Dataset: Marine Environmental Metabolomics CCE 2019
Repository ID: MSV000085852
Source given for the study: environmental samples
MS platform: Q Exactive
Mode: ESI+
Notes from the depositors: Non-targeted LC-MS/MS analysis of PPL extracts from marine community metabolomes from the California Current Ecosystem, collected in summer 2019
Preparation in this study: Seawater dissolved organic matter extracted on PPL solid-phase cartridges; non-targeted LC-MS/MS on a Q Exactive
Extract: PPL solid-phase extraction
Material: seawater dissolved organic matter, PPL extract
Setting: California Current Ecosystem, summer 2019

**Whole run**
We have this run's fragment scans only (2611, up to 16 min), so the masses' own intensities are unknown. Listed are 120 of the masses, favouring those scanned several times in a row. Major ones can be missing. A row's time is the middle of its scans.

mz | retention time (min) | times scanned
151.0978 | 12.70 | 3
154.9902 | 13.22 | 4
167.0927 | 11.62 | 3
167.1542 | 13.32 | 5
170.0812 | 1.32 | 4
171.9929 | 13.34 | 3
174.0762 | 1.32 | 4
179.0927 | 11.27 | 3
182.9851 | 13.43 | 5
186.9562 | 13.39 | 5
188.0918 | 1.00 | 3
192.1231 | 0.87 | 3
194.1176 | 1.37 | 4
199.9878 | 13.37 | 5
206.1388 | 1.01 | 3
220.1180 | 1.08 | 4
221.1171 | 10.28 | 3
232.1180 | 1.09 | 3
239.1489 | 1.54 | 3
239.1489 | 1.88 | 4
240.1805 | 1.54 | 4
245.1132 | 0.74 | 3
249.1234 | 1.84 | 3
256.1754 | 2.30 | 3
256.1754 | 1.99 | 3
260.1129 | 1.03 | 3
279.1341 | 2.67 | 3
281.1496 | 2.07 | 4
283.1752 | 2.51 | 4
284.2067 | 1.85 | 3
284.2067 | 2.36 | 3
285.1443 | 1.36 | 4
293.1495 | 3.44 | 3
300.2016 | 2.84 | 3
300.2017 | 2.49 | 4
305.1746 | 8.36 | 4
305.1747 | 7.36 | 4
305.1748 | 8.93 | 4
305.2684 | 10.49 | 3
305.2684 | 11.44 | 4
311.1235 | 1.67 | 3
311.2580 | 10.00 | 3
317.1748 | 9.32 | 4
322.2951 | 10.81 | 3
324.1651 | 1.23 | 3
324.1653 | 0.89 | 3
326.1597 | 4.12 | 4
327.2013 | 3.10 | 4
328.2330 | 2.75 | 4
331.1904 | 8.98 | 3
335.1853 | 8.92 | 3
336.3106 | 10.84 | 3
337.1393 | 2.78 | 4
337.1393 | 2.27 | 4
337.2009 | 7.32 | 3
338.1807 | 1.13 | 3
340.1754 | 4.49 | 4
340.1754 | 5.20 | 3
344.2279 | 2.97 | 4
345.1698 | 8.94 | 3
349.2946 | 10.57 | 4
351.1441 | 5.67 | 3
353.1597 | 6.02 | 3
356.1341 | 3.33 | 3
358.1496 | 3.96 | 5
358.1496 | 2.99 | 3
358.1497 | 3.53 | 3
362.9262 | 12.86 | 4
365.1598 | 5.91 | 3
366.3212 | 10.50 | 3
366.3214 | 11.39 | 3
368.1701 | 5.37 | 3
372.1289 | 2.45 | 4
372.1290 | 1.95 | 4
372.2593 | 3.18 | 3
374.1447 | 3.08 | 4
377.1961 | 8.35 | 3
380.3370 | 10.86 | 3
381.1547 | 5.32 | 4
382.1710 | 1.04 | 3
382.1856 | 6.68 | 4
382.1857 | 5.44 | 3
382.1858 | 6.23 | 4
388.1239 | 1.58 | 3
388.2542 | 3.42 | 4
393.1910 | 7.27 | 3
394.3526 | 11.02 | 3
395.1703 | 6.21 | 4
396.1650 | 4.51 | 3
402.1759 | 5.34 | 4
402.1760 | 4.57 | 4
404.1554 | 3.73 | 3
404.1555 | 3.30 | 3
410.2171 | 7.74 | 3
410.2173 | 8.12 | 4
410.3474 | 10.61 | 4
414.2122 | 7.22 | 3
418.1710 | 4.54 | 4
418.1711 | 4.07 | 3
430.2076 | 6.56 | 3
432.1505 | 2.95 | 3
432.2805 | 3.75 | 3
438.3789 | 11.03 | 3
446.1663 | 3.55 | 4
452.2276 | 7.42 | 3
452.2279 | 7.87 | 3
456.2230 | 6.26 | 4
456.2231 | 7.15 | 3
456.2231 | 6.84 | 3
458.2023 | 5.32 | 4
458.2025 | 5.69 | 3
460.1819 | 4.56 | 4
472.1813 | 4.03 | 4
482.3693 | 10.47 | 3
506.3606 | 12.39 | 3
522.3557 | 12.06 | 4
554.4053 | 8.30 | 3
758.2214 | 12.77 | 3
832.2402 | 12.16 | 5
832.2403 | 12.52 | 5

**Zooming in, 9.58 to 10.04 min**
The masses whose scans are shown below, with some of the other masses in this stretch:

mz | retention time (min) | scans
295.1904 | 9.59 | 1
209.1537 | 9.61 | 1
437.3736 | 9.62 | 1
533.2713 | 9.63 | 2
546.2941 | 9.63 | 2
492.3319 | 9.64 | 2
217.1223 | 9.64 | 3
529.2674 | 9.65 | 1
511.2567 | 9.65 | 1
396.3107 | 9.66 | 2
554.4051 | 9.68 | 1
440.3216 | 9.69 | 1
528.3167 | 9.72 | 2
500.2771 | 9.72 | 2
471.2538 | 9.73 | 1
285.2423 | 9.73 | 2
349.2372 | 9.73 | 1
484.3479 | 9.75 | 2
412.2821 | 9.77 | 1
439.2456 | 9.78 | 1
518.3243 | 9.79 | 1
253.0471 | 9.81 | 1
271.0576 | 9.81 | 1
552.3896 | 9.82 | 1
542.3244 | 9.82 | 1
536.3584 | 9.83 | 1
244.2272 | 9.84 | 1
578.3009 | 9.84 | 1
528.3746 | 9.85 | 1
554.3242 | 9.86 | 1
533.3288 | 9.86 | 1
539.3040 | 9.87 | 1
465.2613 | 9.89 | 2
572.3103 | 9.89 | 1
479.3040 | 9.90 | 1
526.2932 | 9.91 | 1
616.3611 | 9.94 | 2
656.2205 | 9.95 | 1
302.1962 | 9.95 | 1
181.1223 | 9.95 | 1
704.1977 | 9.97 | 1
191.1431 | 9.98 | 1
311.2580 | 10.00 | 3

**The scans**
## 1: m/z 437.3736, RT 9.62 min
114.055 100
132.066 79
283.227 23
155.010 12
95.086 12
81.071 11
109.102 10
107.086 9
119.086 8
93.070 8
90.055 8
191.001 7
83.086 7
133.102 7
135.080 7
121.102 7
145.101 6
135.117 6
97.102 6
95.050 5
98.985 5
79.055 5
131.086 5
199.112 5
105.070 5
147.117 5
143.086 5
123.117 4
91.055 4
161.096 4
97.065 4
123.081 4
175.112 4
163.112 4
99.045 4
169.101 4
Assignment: Ranked ion formulas (unconfirmed): C26H49N2O3+, score 0.65. The first would be C26H48N2O3 as [M+H]+. Under C26H49N2O3+: fragment formulas: 283.227 C17H31O3+, 199.112 C14H15O+, 175.112 C12H15O+, 169.101 C13H13+, 163.112 C11H15O+, 161.096 C11H13O+, 147.117 C11H15+, 145.101 C11H13+, 143.086 C11H11+, 135.117 C10H15+, 135.080 C9H11O+, 133.102 C10H13+, 132.066 C5H10NO3+, 131.086 C10H11+, 123.117 C9H15+, 123.081 C8H11O+, 121.102 C9H13+, 119.086 C9H11+, 114.055 C5H8NO2+, 109.102 C8H13+, 107.086 C8H11+, 105.070 C8H9+, 99.045 C5H7O2+, 97.102 C7H13+, 97.065 C6H9O+, 95.086 C7H11+, 95.050 C6H7O+, 93.070 C7H9+, 91.055 C7H7+, 90.055 C3H8NO2+, 83.086 C6H11+, 81.071 C6H9+, 79.055 C6H7+.

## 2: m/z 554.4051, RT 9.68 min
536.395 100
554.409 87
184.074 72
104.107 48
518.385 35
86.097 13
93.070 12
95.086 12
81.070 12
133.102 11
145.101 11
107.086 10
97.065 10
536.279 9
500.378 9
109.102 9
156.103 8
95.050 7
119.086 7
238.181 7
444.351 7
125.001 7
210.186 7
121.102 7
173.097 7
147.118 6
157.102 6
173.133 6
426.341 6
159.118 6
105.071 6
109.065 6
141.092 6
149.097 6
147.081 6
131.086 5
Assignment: Neutral losses: 2 H2O to 518.385. Small ions: 173.133 C13H17+, 159.118 C12H15+, 156.103 C8H14NO2+, 149.097 C10H13O+, 147.118 C11H15+, 133.102 C10H13+, 131.086 C10H11+, 121.102 C9H13+, 119.086 C9H11+, 109.102 C8H13+, 109.065 C7H9O+, 107.086 C8H11+, 105.071 C8H9+, 104.107 C5H14NO+, 97.065 C6H9O+, 95.086 C7H11+, 93.070 C7H9+, 86.097 C5H12N+, 81.070 C6H9+.

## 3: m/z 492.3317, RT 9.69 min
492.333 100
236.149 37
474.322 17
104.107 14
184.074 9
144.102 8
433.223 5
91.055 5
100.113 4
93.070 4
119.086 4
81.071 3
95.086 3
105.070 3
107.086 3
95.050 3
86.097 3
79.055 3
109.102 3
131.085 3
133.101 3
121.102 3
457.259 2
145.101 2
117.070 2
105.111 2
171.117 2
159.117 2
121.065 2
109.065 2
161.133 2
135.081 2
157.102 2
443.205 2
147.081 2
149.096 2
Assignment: Lipid: LDGTS 18:5 (C28H45NO6, [M+H]+). The chain is known only by its carbons and double bonds.
Fragment ions:
  492.333 = C28H46NO6+ (precursor)
  474.322 = C28H44NO5+ (H2O lost)
  236.149 = C10H22NO5+
  171.117 = C13H15+
  161.133 = C12H17+
  159.117 = C12H15+
  157.102 = C12H13+
  149.096 = C10H13O+
  147.081 = C10H11O+
  145.101 = C11H13+
  144.102 = C7H14NO2+
  135.081 = C9H11O+
  133.101 = C10H13+
  131.085 = C10H11+
  121.102 = C9H13+
  121.065 = C8H9O+
  119.086 = C9H11+
  117.070 = C9H9+
  109.102 = C8H13+
  109.065 = C7H9O+
  107.086 = C8H11+
  105.070 = C8H9+
  100.113 = C6H14N+
  95.086 = C7H11+
  95.050 = C6H7O+
  93.070 = C7H9+
  91.055 = C7H7+
  81.071 = C6H9+
  79.055 = C6H7+

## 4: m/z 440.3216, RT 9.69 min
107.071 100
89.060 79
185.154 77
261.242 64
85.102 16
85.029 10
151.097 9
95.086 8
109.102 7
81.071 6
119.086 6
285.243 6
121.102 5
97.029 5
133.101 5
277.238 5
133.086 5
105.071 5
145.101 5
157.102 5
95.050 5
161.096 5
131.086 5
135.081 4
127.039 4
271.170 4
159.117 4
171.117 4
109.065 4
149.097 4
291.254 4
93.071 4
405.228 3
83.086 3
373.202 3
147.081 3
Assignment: Ion formula probably C21H46NO8+. This spectrum alone may not be enough to confirm it. Confidence 0.75.
Fragment ions:
  277.238 = C15H33O4+
  261.242 = C15H33O3+
  185.154 = C11H21O2+
  161.096 = C11H13O+
  157.102 = C12H13+
  151.097 = C6H15O4+
  145.101 = C11H13+
  135.081 = C9H11O+
  133.101 = C10H13+
  133.086 = C6H13O3+
  131.086 = C10H11+
  121.102 = C9H13+
  119.086 = C9H11+
  109.102 = C8H13+
  107.071 = C4H11O3+
  105.071 = C8H9+
  97.029 = C5H5O2+
  95.086 = C7H11+
  95.050 = C6H7O+
  89.060 = C4H9O2+
  85.102 = C6H13+
  85.029 = C4H5O2+
  81.071 = C6H9+

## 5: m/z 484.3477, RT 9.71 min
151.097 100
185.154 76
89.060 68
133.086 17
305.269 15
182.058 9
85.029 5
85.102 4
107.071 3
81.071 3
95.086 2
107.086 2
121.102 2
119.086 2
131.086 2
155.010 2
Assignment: Tentatively CCCCCCCCCCCOCCOCCOCCOC1OC(CO)C(O)C(O)C1O or a related isomer (C23H46O9, [M+NH4]+). Confidence 0.53.
Fragment ions:
  185.154 = C11H21O2+
  151.097 = C6H15O4+
  133.086 = C6H13O3+
  89.060 = C4H9O2+
  85.102 = C6H13+
  85.029 = C4H5O2+

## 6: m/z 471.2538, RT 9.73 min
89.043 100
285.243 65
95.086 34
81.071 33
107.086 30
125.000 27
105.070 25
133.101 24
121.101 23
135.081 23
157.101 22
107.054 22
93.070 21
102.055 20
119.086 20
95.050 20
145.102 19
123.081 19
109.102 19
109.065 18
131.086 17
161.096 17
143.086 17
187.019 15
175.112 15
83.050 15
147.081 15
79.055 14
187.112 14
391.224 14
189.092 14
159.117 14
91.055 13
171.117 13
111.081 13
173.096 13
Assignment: Small ions: 161.096 C11H13O+, 159.117 C12H15+, 157.101 C12H13+, 147.081 C10H11O+, 145.102 C11H13+, 143.086 C11H11+, 135.081 C9H11O+, 133.101 C10H13+, 131.086 C10H11+, 123.081 C8H11O+, 121.101 C9H13+, 119.086 C9H11+, 111.081 C7H11O+, 109.102 C8H13+, 109.065 C7H9O+, 107.086 C8H11+, 105.070 C8H9+, 102.055 C4H8NO2+, 95.086 C7H11+, 95.050 C6H7O+, 93.070 C7H9+, 91.055 C7H7+, 83.050 C5H7O+, 81.071 C6H9+, 79.055 C6H7+.

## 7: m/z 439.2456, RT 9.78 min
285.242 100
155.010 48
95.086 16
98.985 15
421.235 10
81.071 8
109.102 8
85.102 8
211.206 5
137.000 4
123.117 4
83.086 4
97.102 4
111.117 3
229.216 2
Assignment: Composition C20H40O8P+; not identified further. Confidence 0.97. Likely class: Glycerophospholipids.
Fragment ions:
  421.235 = C20H38O7P+ (H2O lost)
  285.242 = C17H33O3+
  211.206 = C14H27O+
  155.010 = C3H8O5P+
  137.000 = C3H6O4P+
  109.102 = C8H13+
  98.985 = H4O4P+
  95.086 = C7H11+
  85.102 = C6H13+
  81.071 = C6H9+

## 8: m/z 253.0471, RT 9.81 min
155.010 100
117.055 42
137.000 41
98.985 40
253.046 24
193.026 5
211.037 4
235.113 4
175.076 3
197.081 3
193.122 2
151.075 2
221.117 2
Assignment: Ranked ion formulas (unconfirmed): C8H14O7P+, score 0.70; C13H10NaO4+, score 0.18. The first would be C8H13O7P as [M+H]+. Under C8H14O7P+: assigned product ions: 193.026 C6H10O5P+, 155.010 C3H8O5P+, 137.000 C3H6O4P+, 117.055 C5H9O3+, 98.985 H4O4P+.

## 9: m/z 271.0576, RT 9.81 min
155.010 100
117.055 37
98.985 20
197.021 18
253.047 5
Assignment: Ion formula probably C13H12NaO5+. Possibly formed in the source. Confidence 0.72.
Fragment ions:
  253.047 = C13H10NaO4+ (H2O lost)
  197.021 = C10H6NaO3+ (C3H6O2 lost)
  117.055 = C5H9O3+

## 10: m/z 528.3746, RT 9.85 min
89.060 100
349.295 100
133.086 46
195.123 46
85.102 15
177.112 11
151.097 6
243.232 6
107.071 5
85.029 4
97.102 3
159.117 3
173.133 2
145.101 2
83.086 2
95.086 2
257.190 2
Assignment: C25H54NO10+; most likely C25H50O10 as [M+NH4]+. No structure assigned. Confidence 0.99. Likely class: Organooxygen compounds.
Possible structures for C25H50O10 [M+NH4]+ (probability):
  CCCCCCCCCCCOCCOCCOCCOCCOC1OC(CO)C(O)C(O)C1O (in silico) (0.10)
  other (0.90)
Fragment ions:
  349.295 = C19H41O5+
  243.232 = C15H31O2+
  195.123 = C8H19O5+
  177.112 = C8H17O4+
  151.097 = C6H15O4+
  133.086 = C6H13O3+
  107.071 = C4H11O3+
  89.060 = C4H9O2+
  85.102 = C6H13+

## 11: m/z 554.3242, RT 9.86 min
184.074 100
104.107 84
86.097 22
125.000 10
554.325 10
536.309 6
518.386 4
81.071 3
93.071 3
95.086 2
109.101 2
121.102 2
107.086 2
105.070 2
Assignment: lysophosphatidylcholine; LPC 21:6; C29H48NO7P; [M+H]+. Double-bond position and branching are not determined.
Fragment ions:
  554.325 = C29H49NO7P+ (precursor)
  184.074 = C5H15NO4P+
  125.000 = C2H6O4P+
  104.107 = C5H14NO+
  86.097 = C5H12N+

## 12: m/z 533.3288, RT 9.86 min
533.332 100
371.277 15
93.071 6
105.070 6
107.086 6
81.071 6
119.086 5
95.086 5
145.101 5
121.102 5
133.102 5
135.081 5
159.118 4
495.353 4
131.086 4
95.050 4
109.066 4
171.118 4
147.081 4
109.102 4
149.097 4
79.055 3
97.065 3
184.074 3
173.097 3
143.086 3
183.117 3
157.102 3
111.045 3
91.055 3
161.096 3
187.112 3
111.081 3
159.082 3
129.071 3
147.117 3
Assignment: Appears at about the same time as scan 10, and the two masses fit one molecule, C25H50O10, as [M+NH4]+ there and [M+Na]+ here. The ion is then C25H50NaO10+.
Fragment ions:
  533.332 = C25H50NaO10+ (precursor)
  371.277 = C19H40NaO5+
  187.112 = C13H15O+
  183.117 = C14H15+
  173.097 = C12H13O+
  171.118 = C13H15+
  161.096 = C11H13O+
  159.118 = C12H15+
  159.082 = C11H11O+
  157.102 = C12H13+
  149.097 = C10H13O+
  147.117 = C11H15+
  147.081 = C10H11O+
  145.101 = C11H13+
  143.086 = C11H11+
  135.081 = C9H11O+
  133.102 = C10H13+
  131.086 = C10H11+
  129.071 = C10H9+
  121.102 = C9H13+
  119.086 = C9H11+
  111.081 = C7H11O+
  111.045 = C6H7O2+
  109.102 = C8H13+
  109.066 = C7H9O+
  107.086 = C8H11+
  105.070 = C8H9+
  97.065 = C6H9O+
  95.086 = C7H11+
  95.050 = C6H7O+
  93.071 = C7H9+
  91.055 = C7H7+
  81.071 = C6H9+
  79.055 = C6H7+

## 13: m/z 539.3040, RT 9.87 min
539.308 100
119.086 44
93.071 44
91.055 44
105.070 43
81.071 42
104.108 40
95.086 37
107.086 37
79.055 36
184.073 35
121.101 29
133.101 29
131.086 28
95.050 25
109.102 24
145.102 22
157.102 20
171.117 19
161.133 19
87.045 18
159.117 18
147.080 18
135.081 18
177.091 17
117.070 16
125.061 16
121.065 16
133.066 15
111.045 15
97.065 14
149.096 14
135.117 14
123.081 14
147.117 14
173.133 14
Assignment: Small ions: 173.133 C13H17+, 171.117 C13H15+, 161.133 C12H17+, 157.102 C12H13+, 147.117 C11H15+, 145.102 C11H13+, 135.117 C10H15+, 135.081 C9H11O+, 133.101 C10H13+, 131.086 C10H11+, 125.061 C7H9O2+, 123.081 C8H11O+, 121.101 C9H13+, 121.065 C8H9O+, 119.086 C9H11+, 117.070 C9H9+, 111.045 C6H7O2+, 109.102 C8H13+, 107.086 C8H11+, 105.070 C8H9+, 104.108 C5H14NO+, 97.065 C6H9O+, 95.086 C7H11+, 95.050 C6H7O+, 93.071 C7H9+, 91.055 C7H7+, 87.045 C4H7O2+, 81.071 C6H9+.

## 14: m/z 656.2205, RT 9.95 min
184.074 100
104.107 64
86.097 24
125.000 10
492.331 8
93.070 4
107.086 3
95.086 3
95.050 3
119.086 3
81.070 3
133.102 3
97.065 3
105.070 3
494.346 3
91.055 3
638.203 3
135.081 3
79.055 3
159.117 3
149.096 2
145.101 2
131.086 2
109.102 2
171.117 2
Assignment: Small ions: 104.107 C5H14NO+, 86.097 C5H12N+.

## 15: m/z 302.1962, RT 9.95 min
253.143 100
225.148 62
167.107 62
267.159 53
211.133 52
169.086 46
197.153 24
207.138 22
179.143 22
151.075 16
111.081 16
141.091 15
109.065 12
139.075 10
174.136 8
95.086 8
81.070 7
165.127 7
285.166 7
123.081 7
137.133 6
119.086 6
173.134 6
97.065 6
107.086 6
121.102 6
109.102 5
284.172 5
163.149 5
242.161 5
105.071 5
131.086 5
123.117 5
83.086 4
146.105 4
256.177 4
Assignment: C15H28NO5+; most likely C15H24O5 as [M+NH4]+. No structure assigned. Confidence 0.99.
Fragment ions:
  253.143 = C14H21O4+
  225.148 = C13H21O3+ (C2H7NO2 lost)
  211.133 = C12H19O3+ (C3H9NO2 lost)
  207.138 = C13H19O2+
  197.153 = C12H21O2+
  179.143 = C12H19O+
  173.134 = C13H17+
  169.086 = C9H13O3+
  167.107 = C10H15O2+
  165.127 = C11H17O+
  163.149 = C12H19+
  151.075 = C9H11O2+
  141.091 = C8H13O2+
  139.075 = C8H11O2+
  137.133 = C10H17+
  131.086 = C10H11+
  123.117 = C9H15+
  123.081 = C8H11O+
  121.102 = C9H13+
  119.086 = C9H11+
  111.081 = C7H11O+
  109.102 = C8H13+
  109.065 = C7H9O+
  107.086 = C8H11+
  105.071 = C8H9+
  97.065 = C6H9O+
  95.086 = C7H11+
  83.086 = C6H11+
  81.070 = C6H9+

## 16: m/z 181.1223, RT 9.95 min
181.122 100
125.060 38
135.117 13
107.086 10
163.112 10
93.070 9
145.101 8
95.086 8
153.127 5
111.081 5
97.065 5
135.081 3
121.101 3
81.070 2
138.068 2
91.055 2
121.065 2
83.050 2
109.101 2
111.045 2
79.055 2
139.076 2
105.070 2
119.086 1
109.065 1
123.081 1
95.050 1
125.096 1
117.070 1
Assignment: C11H17O2+; most likely C11H16O2 as [M+H]+. No structure assigned. Confidence 0.95.
Fragment ions:
  181.122 = C11H17O2+ (precursor)
  163.112 = C11H15O+ (H2O lost)
  153.127 = C10H17O+ (CO lost)
  145.101 = C11H13+ (2 H2O lost)
  139.076 = C8H11O2+ (C3H6 lost)
  135.117 = C10H15+ (CH2O2 lost)
  135.081 = C9H11O+ (C2H6O lost)
  125.060 = C7H9O2+ (C4H8 lost)
  121.101 = C9H13+ (C2H4O2 lost)
  121.065 = C8H9O+ (C3H8O lost)
  111.081 = C7H11O+ (C4H6O lost)
  111.045 = C6H7O2+ (C5H10 lost)
  109.101 = C8H13+ (C3H4O2 lost)
  107.086 = C8H11+ (C3H6O2 lost)
  105.070 = C8H9+ (C3H8O2 lost)
  97.065 = C6H9O+ (C5H8O lost)
  95.086 = C7H11+ (C4H6O2 lost)
  93.070 = C7H9+ (C4H8O2 lost)
  91.055 = C7H7+ (C4H10O2 lost)
  83.050 = C5H7O+ (C6H10O lost)
  81.070 = C6H9+
  79.055 = C6H7+

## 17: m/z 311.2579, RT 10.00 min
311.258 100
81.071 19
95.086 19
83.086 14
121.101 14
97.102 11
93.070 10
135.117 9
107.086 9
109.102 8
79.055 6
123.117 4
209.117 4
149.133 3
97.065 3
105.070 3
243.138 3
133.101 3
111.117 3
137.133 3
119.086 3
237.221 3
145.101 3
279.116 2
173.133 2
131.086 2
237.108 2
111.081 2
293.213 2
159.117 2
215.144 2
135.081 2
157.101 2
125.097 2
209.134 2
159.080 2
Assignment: Composition C19H35O3+; not identified further. Confidence 1.00.
Fragment ions:
  311.258 = C19H35O3+ (precursor)
  237.221 = C16H29O+ (C3H6O2 lost)
  159.117 = C12H15+
  157.101 = C12H13+
  149.133 = C11H17+
  145.101 = C11H13+
  137.133 = C10H17+
  135.117 = C10H15+
  135.081 = C9H11O+
  133.101 = C10H13+
  131.086 = C10H11+
  125.097 = C8H13O+
  123.117 = C9H15+
  121.101 = C9H13+
  119.086 = C9H11+
  111.117 = C8H15+
  111.081 = C7H11O+
  109.102 = C8H13+
  107.086 = C8H11+
  105.070 = C8H9+
  97.102 = C7H13+
  97.065 = C6H9O+
  95.086 = C7H11+
  93.070 = C7H9+
  83.086 = C6H11+
  81.071 = C6H9+
  79.055 = C6H7+

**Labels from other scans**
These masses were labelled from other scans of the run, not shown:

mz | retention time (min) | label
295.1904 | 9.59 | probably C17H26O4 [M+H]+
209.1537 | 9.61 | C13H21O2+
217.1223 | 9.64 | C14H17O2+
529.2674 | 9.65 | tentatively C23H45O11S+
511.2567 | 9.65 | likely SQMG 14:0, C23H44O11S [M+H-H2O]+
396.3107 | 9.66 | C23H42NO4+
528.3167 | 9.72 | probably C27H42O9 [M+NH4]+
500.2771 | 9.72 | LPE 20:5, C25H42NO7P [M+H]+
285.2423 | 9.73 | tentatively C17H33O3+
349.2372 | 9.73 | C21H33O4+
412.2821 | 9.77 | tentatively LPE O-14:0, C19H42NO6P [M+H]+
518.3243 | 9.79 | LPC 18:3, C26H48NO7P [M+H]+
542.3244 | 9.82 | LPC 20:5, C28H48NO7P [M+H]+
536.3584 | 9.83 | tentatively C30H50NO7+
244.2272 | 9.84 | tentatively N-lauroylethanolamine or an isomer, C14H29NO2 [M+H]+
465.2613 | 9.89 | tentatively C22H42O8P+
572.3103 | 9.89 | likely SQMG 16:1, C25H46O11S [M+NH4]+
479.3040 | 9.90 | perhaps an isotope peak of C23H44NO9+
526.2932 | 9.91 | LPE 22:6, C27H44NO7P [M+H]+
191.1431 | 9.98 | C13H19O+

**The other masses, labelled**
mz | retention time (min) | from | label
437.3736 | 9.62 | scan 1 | unknown
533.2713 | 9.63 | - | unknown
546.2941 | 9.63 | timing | probably [M+NH4]+ of the molecule that gives 511.2567 (likely SQMG 14:0)
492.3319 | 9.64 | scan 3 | LDGTS 18:5, C28H45NO6 [M+H]+
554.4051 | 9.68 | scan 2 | unknown
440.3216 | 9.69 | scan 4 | tentatively C21H46NO8+
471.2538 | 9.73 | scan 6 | unknown
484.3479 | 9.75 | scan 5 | tentatively CCCCCCCCCCCOCCOCCOCCOC1OC(CO)C(O)C(O)C1O or an isomer, C23H46O9 [M+NH4]+, usually a lab contaminant
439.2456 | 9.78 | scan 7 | C20H40O8P+
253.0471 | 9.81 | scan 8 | unknown
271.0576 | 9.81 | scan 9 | tentatively C13H12NaO5+
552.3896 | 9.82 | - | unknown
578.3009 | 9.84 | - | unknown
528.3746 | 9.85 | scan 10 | probably C25H50O10 [M+NH4]+
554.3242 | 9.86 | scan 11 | LPC 21:6, C29H48NO7P [M+H]+
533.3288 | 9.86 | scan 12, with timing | probably [M+Na]+ of the molecule that gives 528.3746 (C25H50O10)
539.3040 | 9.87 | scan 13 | unknown
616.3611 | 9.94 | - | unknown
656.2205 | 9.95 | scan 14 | unknown
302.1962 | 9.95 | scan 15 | probably C15H24O5 [M+NH4]+
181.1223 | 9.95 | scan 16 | probably C11H16O2 [M+H]+
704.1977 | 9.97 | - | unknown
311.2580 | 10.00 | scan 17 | C19H35O3+

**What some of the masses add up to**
- At 9.65 min, 2 masses probably come from one molecule, likely SQMG 14:0 (C23H44O11S): 511.2567 [M+H-H2O]+ and 546.2941 [M+NH4]+.
- At 9.85 min, 2 masses probably come from one molecule, C25H50O10: 528.3746 [M+NH4]+ and 533.3288 [M+Na]+.